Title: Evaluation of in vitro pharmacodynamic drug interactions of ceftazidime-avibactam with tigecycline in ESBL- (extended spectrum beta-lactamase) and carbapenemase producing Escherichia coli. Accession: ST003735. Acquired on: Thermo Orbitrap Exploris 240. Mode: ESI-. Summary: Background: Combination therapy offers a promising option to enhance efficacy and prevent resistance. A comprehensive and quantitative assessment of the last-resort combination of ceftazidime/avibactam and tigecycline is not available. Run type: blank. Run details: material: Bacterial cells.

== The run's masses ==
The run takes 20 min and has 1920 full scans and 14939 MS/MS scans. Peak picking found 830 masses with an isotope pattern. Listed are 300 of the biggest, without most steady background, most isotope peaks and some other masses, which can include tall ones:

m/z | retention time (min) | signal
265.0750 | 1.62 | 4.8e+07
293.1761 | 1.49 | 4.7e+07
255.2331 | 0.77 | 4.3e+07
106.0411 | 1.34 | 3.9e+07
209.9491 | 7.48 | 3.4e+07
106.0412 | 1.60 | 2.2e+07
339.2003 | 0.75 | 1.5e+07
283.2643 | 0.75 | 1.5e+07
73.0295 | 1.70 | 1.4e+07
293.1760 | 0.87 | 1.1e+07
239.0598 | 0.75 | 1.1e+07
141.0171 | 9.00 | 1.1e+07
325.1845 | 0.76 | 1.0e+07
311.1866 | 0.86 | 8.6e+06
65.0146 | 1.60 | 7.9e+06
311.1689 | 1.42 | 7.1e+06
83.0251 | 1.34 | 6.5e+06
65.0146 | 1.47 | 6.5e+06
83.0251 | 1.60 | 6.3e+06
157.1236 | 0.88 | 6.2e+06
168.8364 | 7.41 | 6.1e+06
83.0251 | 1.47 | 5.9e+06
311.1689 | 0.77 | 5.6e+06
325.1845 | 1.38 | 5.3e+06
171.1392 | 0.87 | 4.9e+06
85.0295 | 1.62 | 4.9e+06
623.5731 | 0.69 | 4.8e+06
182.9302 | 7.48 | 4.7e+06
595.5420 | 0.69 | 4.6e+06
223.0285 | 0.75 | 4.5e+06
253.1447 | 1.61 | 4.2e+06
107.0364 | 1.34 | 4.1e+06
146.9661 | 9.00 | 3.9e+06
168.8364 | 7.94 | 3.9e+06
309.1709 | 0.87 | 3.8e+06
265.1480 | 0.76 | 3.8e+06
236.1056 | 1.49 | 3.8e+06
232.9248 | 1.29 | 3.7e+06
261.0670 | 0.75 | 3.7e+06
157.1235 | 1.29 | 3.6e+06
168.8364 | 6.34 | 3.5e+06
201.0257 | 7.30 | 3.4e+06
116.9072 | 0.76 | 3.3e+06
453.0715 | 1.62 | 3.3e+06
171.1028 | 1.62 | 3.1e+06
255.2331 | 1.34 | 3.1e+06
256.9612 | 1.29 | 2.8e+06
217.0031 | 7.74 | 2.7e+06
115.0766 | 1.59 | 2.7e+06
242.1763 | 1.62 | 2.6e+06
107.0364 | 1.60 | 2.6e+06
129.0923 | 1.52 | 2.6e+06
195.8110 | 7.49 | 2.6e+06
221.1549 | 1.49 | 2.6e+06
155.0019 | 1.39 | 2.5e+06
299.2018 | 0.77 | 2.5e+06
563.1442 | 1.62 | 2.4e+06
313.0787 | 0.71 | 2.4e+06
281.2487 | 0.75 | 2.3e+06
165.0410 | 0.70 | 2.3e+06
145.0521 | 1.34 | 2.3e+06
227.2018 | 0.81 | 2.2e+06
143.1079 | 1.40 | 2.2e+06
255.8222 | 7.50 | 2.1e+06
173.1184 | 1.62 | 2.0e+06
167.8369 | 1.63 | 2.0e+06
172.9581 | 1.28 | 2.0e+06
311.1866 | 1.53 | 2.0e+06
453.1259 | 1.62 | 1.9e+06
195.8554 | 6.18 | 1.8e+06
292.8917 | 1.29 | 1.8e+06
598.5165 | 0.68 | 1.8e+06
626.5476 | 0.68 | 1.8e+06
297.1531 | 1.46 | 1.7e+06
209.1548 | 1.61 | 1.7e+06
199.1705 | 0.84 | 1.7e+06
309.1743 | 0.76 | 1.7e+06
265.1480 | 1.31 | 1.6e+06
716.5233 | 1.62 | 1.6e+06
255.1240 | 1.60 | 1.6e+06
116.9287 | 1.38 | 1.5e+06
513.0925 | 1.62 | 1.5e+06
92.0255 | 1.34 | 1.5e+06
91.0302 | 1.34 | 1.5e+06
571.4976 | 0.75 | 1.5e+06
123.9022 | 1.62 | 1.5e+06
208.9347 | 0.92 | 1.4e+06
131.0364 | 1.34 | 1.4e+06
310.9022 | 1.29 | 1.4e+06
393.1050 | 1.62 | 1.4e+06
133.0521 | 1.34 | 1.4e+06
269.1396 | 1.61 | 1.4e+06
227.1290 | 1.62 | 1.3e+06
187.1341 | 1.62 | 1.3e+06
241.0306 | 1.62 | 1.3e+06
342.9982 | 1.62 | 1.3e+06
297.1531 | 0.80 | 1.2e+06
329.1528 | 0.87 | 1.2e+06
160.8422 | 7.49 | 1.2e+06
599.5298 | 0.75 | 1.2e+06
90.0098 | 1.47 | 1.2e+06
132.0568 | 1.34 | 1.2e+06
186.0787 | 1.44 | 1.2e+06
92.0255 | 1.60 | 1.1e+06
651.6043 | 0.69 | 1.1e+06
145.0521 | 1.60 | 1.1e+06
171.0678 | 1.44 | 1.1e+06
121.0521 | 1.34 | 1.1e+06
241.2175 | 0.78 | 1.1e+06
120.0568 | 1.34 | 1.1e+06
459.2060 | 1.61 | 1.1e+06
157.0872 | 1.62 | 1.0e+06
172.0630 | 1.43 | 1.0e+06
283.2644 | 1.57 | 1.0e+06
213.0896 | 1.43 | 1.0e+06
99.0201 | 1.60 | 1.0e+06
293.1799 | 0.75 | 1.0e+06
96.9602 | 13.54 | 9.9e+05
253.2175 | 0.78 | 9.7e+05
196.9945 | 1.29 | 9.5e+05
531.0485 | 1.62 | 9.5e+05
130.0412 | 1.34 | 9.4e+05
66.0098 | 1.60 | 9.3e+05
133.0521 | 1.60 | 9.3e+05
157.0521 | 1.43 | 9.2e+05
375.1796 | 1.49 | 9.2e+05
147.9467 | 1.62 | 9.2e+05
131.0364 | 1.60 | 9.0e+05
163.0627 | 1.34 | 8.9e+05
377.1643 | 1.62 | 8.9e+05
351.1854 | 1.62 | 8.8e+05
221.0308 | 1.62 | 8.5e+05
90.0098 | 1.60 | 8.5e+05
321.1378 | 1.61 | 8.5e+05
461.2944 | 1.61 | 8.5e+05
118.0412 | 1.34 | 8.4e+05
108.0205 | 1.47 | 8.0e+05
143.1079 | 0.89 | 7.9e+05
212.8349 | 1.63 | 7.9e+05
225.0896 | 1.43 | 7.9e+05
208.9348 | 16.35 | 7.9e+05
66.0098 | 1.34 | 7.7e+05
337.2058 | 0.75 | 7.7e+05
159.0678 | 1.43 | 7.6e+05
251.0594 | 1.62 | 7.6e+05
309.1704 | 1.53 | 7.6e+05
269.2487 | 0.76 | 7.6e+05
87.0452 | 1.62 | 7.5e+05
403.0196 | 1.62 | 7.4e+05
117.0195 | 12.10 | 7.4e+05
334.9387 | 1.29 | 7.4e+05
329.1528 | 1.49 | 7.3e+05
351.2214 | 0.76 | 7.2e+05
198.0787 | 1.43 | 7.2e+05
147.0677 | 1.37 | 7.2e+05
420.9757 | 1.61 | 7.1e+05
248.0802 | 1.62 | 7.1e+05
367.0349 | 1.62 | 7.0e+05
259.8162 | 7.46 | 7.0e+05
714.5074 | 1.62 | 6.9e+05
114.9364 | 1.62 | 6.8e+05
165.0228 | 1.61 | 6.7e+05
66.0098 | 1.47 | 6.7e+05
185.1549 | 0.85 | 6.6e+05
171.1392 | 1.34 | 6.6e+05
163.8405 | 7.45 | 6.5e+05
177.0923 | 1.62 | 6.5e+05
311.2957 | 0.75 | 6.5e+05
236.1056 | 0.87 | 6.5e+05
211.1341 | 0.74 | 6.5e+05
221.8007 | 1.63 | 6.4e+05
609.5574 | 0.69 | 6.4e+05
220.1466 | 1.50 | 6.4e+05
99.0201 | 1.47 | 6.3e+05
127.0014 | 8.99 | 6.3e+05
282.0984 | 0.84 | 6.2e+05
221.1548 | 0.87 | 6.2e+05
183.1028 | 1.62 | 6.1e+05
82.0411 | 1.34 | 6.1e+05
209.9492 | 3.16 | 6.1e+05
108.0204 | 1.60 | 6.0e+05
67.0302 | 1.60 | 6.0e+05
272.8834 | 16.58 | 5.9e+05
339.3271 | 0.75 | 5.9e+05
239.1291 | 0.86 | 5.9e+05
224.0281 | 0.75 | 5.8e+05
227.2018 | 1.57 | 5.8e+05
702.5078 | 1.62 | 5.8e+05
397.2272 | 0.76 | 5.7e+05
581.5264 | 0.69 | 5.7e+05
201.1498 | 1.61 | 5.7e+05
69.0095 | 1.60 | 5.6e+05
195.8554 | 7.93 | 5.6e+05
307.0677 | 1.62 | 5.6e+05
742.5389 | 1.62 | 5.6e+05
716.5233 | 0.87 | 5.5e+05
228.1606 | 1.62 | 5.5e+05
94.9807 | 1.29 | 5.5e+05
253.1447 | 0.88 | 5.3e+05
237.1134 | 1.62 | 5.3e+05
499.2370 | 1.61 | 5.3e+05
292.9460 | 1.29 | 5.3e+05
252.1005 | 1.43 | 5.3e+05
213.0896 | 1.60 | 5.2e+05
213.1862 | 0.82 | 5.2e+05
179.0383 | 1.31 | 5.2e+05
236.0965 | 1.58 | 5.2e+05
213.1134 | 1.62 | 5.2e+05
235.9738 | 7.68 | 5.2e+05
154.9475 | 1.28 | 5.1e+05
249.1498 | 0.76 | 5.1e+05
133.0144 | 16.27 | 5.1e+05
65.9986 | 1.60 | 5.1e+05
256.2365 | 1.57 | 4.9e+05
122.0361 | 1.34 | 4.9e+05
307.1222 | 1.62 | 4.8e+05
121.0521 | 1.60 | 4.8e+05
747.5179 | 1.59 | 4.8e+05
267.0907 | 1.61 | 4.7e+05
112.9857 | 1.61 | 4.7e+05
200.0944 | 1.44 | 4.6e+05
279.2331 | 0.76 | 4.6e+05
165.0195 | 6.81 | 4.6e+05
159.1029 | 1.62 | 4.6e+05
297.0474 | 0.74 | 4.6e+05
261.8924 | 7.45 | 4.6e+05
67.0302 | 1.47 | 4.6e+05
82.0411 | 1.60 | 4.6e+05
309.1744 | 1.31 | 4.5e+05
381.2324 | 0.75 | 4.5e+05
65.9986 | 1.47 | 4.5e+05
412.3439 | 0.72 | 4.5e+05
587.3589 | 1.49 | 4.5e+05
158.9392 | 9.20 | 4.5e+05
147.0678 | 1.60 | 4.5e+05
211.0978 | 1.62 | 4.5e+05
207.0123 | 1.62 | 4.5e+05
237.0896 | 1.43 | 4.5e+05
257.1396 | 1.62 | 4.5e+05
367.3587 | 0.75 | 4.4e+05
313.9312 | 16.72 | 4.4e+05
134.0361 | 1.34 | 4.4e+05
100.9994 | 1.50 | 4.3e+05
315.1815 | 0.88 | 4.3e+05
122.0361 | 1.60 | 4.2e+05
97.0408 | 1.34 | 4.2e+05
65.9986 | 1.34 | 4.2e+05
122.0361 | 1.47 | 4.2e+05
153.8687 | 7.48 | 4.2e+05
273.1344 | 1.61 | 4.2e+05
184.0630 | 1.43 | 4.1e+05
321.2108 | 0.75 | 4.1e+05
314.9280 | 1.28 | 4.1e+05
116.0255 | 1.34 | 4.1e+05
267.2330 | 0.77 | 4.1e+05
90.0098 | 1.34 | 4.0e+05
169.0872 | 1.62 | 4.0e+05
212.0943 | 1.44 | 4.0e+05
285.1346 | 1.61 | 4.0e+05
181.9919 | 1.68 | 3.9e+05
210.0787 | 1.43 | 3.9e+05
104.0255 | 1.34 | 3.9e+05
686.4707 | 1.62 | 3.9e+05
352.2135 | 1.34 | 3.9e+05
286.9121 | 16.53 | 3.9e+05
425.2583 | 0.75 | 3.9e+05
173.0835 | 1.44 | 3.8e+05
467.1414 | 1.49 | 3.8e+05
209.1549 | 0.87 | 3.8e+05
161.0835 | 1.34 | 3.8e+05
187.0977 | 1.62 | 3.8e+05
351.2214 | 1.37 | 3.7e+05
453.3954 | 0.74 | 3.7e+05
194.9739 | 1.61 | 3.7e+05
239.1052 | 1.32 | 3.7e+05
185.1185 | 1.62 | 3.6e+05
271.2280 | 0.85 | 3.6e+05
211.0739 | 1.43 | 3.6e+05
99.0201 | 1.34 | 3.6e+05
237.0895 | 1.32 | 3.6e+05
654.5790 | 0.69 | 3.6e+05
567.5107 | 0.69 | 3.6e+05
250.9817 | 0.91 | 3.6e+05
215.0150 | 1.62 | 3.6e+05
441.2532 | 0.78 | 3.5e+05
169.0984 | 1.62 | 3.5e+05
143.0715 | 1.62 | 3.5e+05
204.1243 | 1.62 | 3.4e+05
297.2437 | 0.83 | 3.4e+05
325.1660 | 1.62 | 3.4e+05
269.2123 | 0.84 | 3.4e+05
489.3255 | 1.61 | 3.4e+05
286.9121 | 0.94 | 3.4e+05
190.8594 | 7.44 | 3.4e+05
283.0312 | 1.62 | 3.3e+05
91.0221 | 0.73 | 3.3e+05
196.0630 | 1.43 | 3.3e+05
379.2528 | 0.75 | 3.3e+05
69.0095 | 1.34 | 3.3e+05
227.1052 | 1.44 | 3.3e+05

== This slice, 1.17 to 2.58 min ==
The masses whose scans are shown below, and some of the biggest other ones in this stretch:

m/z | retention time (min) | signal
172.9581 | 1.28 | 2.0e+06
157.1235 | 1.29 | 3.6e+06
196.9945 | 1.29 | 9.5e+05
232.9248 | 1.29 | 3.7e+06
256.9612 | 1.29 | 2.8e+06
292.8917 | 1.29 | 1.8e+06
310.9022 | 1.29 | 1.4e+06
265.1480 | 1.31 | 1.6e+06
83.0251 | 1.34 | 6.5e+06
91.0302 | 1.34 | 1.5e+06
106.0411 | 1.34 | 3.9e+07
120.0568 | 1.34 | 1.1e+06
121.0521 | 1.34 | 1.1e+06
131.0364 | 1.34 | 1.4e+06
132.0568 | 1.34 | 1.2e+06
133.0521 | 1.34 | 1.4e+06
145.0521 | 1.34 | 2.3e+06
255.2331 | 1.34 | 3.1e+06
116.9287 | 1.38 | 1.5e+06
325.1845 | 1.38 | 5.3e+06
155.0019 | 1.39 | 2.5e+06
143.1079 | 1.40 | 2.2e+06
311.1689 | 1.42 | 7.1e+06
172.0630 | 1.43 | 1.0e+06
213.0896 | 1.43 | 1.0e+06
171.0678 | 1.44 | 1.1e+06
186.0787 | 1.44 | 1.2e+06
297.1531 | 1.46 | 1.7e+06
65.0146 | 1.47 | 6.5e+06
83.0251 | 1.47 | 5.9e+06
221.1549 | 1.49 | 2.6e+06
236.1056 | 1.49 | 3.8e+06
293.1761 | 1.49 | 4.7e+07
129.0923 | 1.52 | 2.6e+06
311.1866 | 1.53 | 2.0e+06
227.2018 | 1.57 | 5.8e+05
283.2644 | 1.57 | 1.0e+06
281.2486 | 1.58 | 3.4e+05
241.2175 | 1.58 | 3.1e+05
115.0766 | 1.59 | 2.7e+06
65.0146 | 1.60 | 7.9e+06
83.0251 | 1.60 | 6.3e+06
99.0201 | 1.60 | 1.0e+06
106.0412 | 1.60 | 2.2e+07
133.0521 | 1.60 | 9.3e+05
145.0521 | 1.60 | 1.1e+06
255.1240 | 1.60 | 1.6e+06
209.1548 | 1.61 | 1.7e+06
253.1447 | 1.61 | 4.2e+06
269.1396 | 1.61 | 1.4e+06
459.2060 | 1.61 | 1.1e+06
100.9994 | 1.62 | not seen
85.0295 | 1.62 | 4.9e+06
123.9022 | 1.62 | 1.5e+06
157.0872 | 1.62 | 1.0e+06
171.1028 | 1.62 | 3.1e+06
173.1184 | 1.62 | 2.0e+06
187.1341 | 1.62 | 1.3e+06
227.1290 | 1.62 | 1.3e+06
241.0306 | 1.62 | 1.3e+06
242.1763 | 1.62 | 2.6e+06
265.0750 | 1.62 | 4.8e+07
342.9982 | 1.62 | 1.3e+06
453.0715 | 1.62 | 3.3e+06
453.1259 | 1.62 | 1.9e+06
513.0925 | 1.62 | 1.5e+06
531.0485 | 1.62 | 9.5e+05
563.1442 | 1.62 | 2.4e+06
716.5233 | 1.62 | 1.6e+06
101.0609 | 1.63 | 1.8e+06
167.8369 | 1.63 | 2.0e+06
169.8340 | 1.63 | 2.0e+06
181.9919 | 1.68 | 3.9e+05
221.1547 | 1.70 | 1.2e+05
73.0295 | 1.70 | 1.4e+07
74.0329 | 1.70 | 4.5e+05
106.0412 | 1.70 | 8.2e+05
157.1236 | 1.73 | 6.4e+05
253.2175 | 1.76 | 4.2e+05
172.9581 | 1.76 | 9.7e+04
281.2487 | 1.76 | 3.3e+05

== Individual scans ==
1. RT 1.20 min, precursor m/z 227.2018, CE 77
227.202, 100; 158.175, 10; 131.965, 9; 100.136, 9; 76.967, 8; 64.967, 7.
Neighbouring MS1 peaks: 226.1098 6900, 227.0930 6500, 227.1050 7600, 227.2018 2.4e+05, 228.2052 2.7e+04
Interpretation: Tentative composition C14H27O2-. This scan alone may not settle the call.

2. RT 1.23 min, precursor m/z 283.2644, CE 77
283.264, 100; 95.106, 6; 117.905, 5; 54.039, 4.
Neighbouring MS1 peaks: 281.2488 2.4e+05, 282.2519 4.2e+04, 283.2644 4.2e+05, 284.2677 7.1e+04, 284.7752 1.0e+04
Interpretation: Tentative composition C18H35O2-. This scan alone may not settle the call.

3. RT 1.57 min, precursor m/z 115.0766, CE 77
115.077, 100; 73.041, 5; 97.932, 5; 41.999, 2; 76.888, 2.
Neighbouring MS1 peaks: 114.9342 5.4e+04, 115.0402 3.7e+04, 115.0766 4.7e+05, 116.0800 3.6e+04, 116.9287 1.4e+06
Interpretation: C6H11O2-; most likely C6H12O2 as [M-H]-. No structure assigned.

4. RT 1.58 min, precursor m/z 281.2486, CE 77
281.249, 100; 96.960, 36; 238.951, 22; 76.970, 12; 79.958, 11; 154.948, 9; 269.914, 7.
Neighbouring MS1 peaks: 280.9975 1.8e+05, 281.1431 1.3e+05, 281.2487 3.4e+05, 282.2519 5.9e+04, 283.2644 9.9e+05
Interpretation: Tentative composition C18H33O2-.

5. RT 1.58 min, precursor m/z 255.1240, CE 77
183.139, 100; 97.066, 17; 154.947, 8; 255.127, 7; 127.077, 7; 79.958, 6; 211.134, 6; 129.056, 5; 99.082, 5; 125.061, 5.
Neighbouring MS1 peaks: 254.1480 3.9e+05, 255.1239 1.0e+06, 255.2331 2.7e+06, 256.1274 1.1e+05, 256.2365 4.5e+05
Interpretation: C13H19O5-; most likely C13H20O5 as [M-H]-. No structure assigned. The spectrum may be mixed.
Assigned peaks:
  97.066 = C6H9O-
  99.082 = C6H11O-
  125.061 = C7H9O2-
  127.077 = C7H11O2-
  129.056 = C6H9O3-
  183.139 = C11H19O2-
  211.134 = C12H19O3-

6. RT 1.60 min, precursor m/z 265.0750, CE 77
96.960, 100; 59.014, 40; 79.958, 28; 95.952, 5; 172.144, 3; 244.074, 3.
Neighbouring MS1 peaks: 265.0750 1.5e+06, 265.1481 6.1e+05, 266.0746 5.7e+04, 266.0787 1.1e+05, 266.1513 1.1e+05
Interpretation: Tentative composition C10H17O6S-.
Assigned peaks:
  59.014 = C2H3O2-
  96.960 = HO4S-

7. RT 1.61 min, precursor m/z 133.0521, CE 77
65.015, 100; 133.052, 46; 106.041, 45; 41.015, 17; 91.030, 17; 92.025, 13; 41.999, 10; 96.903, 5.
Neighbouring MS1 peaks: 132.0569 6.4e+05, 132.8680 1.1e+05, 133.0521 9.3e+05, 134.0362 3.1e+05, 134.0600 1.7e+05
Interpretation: Composition C6H5N4-; not identified further.
Assigned peaks:
  65.015 = C3HN2-
  91.030 = C5H3N2-
  92.025 = C4H2N3-
  106.041 = C5H4N3-
  133.052 = precursor

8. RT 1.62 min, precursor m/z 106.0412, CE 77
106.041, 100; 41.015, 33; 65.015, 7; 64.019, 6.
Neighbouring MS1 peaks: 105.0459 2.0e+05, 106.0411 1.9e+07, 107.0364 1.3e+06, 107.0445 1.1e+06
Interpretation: C5H4N3-; most likely C5H5N3 as [M-H]-. No structure assigned.
Structure candidates for C5H5N3 [M-H]-, most likely first:
  5-ethynyl-1H-imidazol-2-amine, C#Cc1cnc(N)[nH]1 (11%)
  CC(CC#N)=NC#N (in silico) (4%)
  not listed (85%)
Assigned peaks:
  64.019 = C4H2N-
  65.015 = C3HN2-
  106.041 = precursor

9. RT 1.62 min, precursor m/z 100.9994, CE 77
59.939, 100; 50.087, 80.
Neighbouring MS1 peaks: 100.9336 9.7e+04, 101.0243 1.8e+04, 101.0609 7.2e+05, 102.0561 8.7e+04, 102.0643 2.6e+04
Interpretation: Tentative composition C2HN2O3-. This scan alone may not settle the call.

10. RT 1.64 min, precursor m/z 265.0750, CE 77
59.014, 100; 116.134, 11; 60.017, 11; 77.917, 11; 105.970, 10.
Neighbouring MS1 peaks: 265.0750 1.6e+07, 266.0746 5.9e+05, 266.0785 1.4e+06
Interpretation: C10H17O6S-; most likely C10H18O6S as [M-H]-. No structure assigned. This scan alone may not settle the call.
Assigned peaks:
  59.014 = C2H3O2-

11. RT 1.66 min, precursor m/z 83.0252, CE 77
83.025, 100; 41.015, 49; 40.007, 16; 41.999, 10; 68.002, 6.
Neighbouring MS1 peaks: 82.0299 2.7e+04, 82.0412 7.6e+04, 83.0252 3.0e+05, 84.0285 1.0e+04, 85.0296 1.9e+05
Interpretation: C3H3N2O-; most likely C3H4N2O as [M-H]-. No structure assigned.
Structure candidates for C3H4N2O [M-H]-, most likely first:
  N-cyanoacetamide, CC(=O)NC#N (43%)
  not listed (57%)
Assigned peaks:
  41.999 = CNO-
  68.002 = C2N2O-•
  83.025 = precursor

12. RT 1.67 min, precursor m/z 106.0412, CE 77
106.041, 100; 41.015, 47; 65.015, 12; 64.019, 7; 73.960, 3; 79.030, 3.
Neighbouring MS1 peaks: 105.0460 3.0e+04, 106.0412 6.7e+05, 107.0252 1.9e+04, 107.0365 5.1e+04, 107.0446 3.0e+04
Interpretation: C5H4N3-; most likely C5H5N3 as [M-H]-. No structure assigned.
Structure candidates for C5H5N3 [M-H]-, most likely first:
  5-ethynyl-1H-imidazol-2-amine, C#Cc1cnc(N)[nH]1 (11%)
  CC(CC#N)=NC#N (in silico) (4%)
  not listed (85%)
Assigned peaks:
  64.019 = C4H2N-
  65.015 = C3HN2-
  79.030 = C4H3N2-
  106.041 = precursor

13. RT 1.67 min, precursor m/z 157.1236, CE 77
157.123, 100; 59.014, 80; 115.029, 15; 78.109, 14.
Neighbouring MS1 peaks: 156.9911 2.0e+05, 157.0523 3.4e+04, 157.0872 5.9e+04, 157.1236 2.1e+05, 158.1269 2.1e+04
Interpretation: C9H17O2-; most likely C9H18O2 as [M-H]-. No structure assigned. This scan alone may not settle the call. The spectrum may be mixed.
Structure candidates for C9H18O2 [M-H]-, most likely first:
  Heptyl acetate, CCCCCCCOC(C)=O (26%)
  not listed (74%)
Assigned peaks:
  59.014 = C2H3O2-
  157.123 = precursor

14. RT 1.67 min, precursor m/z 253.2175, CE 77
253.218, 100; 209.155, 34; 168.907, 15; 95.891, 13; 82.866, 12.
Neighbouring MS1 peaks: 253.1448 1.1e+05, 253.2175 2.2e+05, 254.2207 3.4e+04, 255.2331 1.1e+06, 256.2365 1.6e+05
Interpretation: Composition C16H29O2-; not identified further. This scan alone may not settle the call.

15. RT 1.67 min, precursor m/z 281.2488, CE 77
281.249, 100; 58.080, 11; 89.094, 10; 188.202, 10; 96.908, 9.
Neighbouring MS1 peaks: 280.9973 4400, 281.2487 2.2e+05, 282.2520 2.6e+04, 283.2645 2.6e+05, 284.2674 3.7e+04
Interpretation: Composition C18H33O2-; not identified further. This scan alone may not settle the call.

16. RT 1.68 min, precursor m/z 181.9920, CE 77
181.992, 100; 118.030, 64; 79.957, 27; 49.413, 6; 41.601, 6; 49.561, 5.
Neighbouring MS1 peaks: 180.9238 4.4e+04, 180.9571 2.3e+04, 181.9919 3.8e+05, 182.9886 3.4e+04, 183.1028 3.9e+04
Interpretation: C7H4NO3S-; most likely C7H5NO3S as [M-H]-. No structure assigned.
Assigned peaks:
  118.030 = C7H4NO-
  181.992 = precursor

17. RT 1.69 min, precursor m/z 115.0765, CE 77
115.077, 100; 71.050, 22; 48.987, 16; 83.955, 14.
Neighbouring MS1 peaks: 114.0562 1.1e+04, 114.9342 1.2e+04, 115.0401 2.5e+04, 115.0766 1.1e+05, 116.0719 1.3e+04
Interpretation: Tentative composition C6H11O2-.

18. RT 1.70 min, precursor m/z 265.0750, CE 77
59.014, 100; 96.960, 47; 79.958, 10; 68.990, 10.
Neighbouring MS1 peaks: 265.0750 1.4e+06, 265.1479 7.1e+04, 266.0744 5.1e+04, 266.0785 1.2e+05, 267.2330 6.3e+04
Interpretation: Tentative composition C10H17O6S-. This scan alone may not settle the call.
Assigned peaks:
  59.014 = C2H3O2-
  96.960 = HO4S-

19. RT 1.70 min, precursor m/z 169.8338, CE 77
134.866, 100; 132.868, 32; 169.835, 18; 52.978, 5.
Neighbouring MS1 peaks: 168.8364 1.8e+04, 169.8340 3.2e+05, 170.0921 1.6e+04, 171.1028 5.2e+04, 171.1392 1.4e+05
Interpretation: Likely inorganic or metal-containing ion. This scan alone may not settle the call.

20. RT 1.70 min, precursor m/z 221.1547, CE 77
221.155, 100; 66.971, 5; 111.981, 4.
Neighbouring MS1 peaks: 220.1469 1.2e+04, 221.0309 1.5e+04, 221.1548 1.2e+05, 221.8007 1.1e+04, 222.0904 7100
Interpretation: Composition C14H21O2-; not identified further. This scan alone may not settle the call.

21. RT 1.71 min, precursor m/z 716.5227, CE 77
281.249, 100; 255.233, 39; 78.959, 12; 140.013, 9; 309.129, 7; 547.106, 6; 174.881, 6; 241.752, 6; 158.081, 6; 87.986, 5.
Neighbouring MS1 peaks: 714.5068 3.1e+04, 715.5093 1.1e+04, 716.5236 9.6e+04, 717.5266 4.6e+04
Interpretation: The fragments point to phosphatidylethanolamine: PE 16:0_18:1, C39H76NO8P, [M-H]-.
Assigned peaks:
  78.959 = O3P-
  158.081 = C7H12NO3-
  255.233 = C16H31O2-
  281.249 = C18H33O2-

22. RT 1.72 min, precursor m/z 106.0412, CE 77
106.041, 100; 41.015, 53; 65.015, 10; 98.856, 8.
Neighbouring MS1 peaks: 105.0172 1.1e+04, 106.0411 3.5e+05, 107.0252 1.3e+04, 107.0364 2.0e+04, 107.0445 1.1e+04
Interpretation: C5H4N3-; most likely C5H5N3 as [M-H]-. No structure assigned. This scan alone may not settle the call.
Structure candidates for C5H5N3 [M-H]-, most likely first:
  5-ethynyl-1H-imidazol-2-amine, C#Cc1cnc(N)[nH]1 (18%)
  CC(CC#N)=NC#N (in silico) (4%)
  not listed (78%)
Assigned peaks:
  65.015 = C3HN2-
  106.041 = precursor

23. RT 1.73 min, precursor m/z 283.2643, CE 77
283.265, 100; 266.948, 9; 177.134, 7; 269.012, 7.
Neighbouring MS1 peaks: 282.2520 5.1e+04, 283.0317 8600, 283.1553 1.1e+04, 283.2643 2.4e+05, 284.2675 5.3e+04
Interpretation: Composition C18H35O2-; not identified further. This scan alone may not settle the call.

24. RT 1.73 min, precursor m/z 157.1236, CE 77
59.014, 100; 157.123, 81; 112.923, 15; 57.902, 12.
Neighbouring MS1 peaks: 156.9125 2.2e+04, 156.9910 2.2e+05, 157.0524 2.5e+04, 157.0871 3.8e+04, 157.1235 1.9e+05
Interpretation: Tentative composition C9H17O2-. The spectrum may be mixed.
Structure candidates for C9H18O2 [M-H]-, most likely first:
  Heptyl acetate, CCCCCCCOC(C)=O (25%)
  not listed (75%)
Assigned peaks:
  59.014 = C2H3O2-
  157.123 = precursor

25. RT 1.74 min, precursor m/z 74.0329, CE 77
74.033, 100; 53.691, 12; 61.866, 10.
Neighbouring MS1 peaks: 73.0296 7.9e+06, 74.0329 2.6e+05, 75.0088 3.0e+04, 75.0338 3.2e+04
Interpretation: Tentative composition C3H5O2-. What was isolated is the M+1 isotope of that ion.

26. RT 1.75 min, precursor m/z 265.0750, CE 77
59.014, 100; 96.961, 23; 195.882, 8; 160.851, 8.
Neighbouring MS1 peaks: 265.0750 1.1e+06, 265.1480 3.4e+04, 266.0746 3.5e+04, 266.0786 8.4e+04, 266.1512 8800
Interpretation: C10H17O6S-; most likely C10H18O6S as [M-H]-. No structure assigned.
Assigned peaks:
  59.014 = C2H3O2-
  96.961 = HO4S-

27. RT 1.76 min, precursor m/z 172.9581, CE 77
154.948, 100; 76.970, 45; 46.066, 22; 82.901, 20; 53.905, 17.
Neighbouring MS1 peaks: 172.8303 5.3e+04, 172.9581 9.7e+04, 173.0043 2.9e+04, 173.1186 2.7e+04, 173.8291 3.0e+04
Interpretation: Tentative composition C2H5O5S2-. The spectrum may be mixed.
Assigned peaks:
  76.970 = CHO2S-
  154.948 = C2H3O4S2-

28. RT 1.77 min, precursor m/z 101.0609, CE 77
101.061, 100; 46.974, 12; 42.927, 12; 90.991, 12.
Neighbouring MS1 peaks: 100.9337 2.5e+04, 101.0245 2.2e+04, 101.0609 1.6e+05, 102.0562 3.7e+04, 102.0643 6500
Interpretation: Composition C5H9O2-; not identified further. This scan alone may not settle the call.

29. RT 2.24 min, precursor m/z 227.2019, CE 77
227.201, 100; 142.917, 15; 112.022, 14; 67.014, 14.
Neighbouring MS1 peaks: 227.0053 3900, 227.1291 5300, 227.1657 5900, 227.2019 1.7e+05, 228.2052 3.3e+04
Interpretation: Composition C14H27O2-; not identified further. This scan alone may not settle the call.

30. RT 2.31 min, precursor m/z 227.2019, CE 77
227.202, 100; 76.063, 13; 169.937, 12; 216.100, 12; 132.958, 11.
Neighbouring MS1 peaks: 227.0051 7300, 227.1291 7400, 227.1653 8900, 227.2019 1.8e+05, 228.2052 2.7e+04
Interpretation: Composition C14H27O2-; not identified further. This scan alone may not settle the call.

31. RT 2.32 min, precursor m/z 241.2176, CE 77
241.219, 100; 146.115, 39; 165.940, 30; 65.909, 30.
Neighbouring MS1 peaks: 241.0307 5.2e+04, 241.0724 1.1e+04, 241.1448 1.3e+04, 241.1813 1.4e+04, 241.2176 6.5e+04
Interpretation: Tentative composition C15H29O2-. This scan alone may not settle the call. The spectrum may be mixed.

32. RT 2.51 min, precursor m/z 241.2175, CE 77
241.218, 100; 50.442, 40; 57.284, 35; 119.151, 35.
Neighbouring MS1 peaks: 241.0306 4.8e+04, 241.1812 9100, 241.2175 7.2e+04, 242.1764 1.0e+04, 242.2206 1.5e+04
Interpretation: Composition C15H29O2-; not identified further. This scan alone may not settle the call. Some main peaks are unassigned, so the spectrum may be mixed. The spectrum may be mixed.

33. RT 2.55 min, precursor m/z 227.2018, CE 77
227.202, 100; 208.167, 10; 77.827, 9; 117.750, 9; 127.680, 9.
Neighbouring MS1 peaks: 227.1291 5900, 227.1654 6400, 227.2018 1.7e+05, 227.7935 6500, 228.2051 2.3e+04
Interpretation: Composition C14H27O2-; not identified further. This scan alone may not settle the call.

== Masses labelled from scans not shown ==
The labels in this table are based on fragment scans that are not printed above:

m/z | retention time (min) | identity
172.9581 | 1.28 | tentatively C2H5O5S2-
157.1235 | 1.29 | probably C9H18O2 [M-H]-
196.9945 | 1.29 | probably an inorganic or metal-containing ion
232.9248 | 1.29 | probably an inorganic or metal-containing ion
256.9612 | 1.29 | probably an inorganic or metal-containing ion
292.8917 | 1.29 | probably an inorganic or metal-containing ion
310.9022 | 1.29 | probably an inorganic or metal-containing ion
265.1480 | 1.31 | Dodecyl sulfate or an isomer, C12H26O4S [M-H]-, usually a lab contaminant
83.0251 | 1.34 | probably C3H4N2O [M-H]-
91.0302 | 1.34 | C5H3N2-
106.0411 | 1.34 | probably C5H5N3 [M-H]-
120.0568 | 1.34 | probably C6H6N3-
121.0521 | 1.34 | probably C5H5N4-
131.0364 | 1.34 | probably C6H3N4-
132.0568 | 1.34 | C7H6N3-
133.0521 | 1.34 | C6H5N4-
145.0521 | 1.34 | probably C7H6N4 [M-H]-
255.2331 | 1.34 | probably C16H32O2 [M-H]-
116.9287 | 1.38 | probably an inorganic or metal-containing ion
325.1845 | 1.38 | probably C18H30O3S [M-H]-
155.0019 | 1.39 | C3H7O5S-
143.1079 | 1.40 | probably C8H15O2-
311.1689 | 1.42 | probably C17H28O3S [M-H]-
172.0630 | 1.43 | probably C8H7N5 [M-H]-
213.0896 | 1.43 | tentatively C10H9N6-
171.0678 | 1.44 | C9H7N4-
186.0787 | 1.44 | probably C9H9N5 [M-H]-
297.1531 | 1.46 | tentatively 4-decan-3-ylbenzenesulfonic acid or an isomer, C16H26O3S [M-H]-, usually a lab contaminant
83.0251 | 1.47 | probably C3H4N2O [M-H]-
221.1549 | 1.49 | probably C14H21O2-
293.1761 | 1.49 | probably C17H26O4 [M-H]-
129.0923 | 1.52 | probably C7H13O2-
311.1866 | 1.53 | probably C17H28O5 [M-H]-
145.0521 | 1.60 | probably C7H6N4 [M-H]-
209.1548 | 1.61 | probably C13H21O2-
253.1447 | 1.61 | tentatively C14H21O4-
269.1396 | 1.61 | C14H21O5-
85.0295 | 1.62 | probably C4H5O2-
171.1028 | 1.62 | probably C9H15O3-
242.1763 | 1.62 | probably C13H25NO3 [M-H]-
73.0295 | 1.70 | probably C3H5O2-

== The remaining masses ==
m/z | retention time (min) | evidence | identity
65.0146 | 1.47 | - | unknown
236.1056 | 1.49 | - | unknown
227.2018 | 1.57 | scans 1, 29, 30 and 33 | tentatively C14H27O2-
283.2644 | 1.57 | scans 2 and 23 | tentatively C18H35O2-
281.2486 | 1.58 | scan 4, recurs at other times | tentatively C18H33O2- (perhaps background, or a peak's tail)
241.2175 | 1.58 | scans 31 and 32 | tentatively C15H29O2- (the spectrum may be mixed)
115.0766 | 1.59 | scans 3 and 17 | probably C6H12O2 [M-H]-
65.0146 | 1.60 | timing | probably an in-source fragment of the molecule that gives 106.0412 (C5H5N3)
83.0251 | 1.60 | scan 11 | probably C3H4N2O [M-H]-
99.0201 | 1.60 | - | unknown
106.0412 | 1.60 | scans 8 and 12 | probably C5H5N3 [M-H]-
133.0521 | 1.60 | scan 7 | C6H5N4-
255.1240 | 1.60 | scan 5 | probably C13H20O5 [M-H]- (the spectrum may be mixed)
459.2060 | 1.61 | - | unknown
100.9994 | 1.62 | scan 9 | tentatively C2HN2O3- (not in the survey scan, so doubtful)
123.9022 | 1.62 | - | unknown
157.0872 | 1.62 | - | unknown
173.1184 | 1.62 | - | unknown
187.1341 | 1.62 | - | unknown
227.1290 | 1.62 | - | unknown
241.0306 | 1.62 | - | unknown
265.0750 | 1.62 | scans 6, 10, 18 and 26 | probably C10H18O6S [M-H]-
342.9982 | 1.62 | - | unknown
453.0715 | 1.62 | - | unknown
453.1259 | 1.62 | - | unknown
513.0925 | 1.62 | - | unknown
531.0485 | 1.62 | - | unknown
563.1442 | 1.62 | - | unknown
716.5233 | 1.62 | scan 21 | PE 16:0_18:1, C39H76NO8P [M-H]-
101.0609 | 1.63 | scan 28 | probably C5H9O2-
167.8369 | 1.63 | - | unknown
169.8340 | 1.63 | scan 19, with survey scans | probably an isotope peak of 167.8369
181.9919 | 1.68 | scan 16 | probably C7H5NO3S [M-H]-
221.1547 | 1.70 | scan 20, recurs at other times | probably C14H21O2- (perhaps background, or a peak's tail)
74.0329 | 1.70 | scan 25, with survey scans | probably an isotope peak of 73.0295
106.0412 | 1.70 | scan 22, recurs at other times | probably C5H5N3 [M-H]- (perhaps background, or a peak's tail)
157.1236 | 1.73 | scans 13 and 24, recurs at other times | probably C9H18O2 [M-H]- (the spectrum may be mixed) (perhaps background, or a peak's tail)
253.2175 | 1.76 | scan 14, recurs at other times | probably C16H29O2- (perhaps background, or a peak's tail)
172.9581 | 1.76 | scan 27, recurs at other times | tentatively C2H5O5S2- (the spectrum may be mixed) (perhaps background, or a peak's tail)
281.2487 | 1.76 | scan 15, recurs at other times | probably C18H33O2- (perhaps background, or a peak's tail)

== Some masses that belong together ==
- At 1.60 min, 2 masses probably come from one molecule, C5H5N3: 106.0412 [M-H]- and 65.0146 fragment.